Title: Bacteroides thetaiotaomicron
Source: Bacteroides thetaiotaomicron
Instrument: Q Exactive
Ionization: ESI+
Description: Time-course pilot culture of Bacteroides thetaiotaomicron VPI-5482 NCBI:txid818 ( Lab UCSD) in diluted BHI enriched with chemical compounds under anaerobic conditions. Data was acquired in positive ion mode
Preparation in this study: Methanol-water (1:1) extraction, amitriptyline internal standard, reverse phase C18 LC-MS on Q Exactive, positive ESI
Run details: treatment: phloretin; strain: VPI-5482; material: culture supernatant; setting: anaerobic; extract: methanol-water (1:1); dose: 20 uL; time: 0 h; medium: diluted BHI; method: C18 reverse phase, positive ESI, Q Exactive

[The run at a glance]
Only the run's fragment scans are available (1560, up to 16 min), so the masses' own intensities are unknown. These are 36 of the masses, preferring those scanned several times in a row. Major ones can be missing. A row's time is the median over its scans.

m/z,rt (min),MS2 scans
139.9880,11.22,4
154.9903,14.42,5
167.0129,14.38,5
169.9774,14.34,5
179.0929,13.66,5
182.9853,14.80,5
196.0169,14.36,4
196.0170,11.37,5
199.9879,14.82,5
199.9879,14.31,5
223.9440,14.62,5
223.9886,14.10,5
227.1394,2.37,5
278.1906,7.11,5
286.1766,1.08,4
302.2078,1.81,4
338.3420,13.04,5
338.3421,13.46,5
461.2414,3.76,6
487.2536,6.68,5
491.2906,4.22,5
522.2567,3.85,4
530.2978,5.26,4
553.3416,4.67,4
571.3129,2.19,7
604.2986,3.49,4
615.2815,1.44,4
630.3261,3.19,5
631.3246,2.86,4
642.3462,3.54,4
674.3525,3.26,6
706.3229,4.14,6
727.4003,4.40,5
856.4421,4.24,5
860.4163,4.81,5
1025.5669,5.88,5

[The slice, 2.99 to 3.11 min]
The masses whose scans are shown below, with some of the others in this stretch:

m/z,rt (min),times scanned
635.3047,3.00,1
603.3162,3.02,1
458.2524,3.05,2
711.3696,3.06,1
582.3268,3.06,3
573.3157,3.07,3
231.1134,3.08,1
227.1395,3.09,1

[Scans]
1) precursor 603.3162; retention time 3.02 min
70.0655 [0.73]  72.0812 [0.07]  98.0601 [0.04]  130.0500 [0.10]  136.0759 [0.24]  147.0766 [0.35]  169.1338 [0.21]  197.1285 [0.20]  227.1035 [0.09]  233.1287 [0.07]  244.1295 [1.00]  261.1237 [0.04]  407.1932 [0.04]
Peaks explained: 244.1295 C10H18N3O4+, 147.0766 C5H11N2O3+, 70.0655 C4H8N+. [M+H]+ of C29H42N6O8; probably CC(C)C(N)C(=O)N1CCCC1C(=O)NC(Cc1ccc(O)cc1)C(=O)N1CCCC1C(=O)NC(CCC(N)=O)C(=O)O or a near isomer.

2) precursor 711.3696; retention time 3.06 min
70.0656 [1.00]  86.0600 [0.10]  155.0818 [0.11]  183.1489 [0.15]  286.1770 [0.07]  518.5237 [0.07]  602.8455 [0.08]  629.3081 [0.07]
C31H51N8O11+; most likely C31H50N8O11 as [M+H]+. No structure assigned. This scan alone may not settle the call.

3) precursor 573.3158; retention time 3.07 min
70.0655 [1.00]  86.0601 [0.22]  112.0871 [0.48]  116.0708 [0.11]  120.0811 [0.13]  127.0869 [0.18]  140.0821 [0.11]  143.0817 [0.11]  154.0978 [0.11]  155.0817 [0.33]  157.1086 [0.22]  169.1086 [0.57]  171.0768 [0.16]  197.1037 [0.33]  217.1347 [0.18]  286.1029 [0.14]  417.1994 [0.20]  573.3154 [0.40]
Fragment formulas: 197.1037 C8H13N4O2+, 169.1086 C7H13N4O+, 155.0817 C7H11N2O2+, 112.0871 C5H10N3+, 86.0601 C4H8NO+, 70.0655 C4H8N+. Tentatively NC(N)=NCCCC(N)C(=O)NCC(=O)N1CCCC1C(=O)NC(Cc1ccccc1)C(=O)N1CCCC1C(=O)O or a related isomer (C27H40N8O6, [M+H]+).
Chance of each structure for C27H40N8O6 [M+H]+:
NC(N)=NCCCC(N)C(=O)NCC(=O)N1CCCC1C(=O)NC(Cc1ccccc1)C(=O)N1CCCC1C(=O)O, p=0.42
none of these, p=0.58

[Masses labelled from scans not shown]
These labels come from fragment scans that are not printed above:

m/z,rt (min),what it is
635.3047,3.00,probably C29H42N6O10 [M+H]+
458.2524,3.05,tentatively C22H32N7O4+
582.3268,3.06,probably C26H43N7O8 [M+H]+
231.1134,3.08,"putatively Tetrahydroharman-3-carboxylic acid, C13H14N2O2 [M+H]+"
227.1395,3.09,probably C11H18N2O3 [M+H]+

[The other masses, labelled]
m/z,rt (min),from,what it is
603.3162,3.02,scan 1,"likely CC(C)C(N)C(=O)N1CCCC1C(=O)NC(Cc1ccc(O)cc1)C(=O)N1CCCC1C(=O)NC(CCC(N)=O)C(=O)O or an isomer, C29H42N6O8 [M+H]+"
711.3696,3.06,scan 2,probably C31H50N8O11 [M+H]+
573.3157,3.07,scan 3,"tentatively NC(N)=NCCCC(N)C(=O)NCC(=O)N1CCCC1C(=O)NC(Cc1ccccc1)C(=O)N1CCCC1C(=O)O or an isomer, C27H40N8O6 [M+H]+"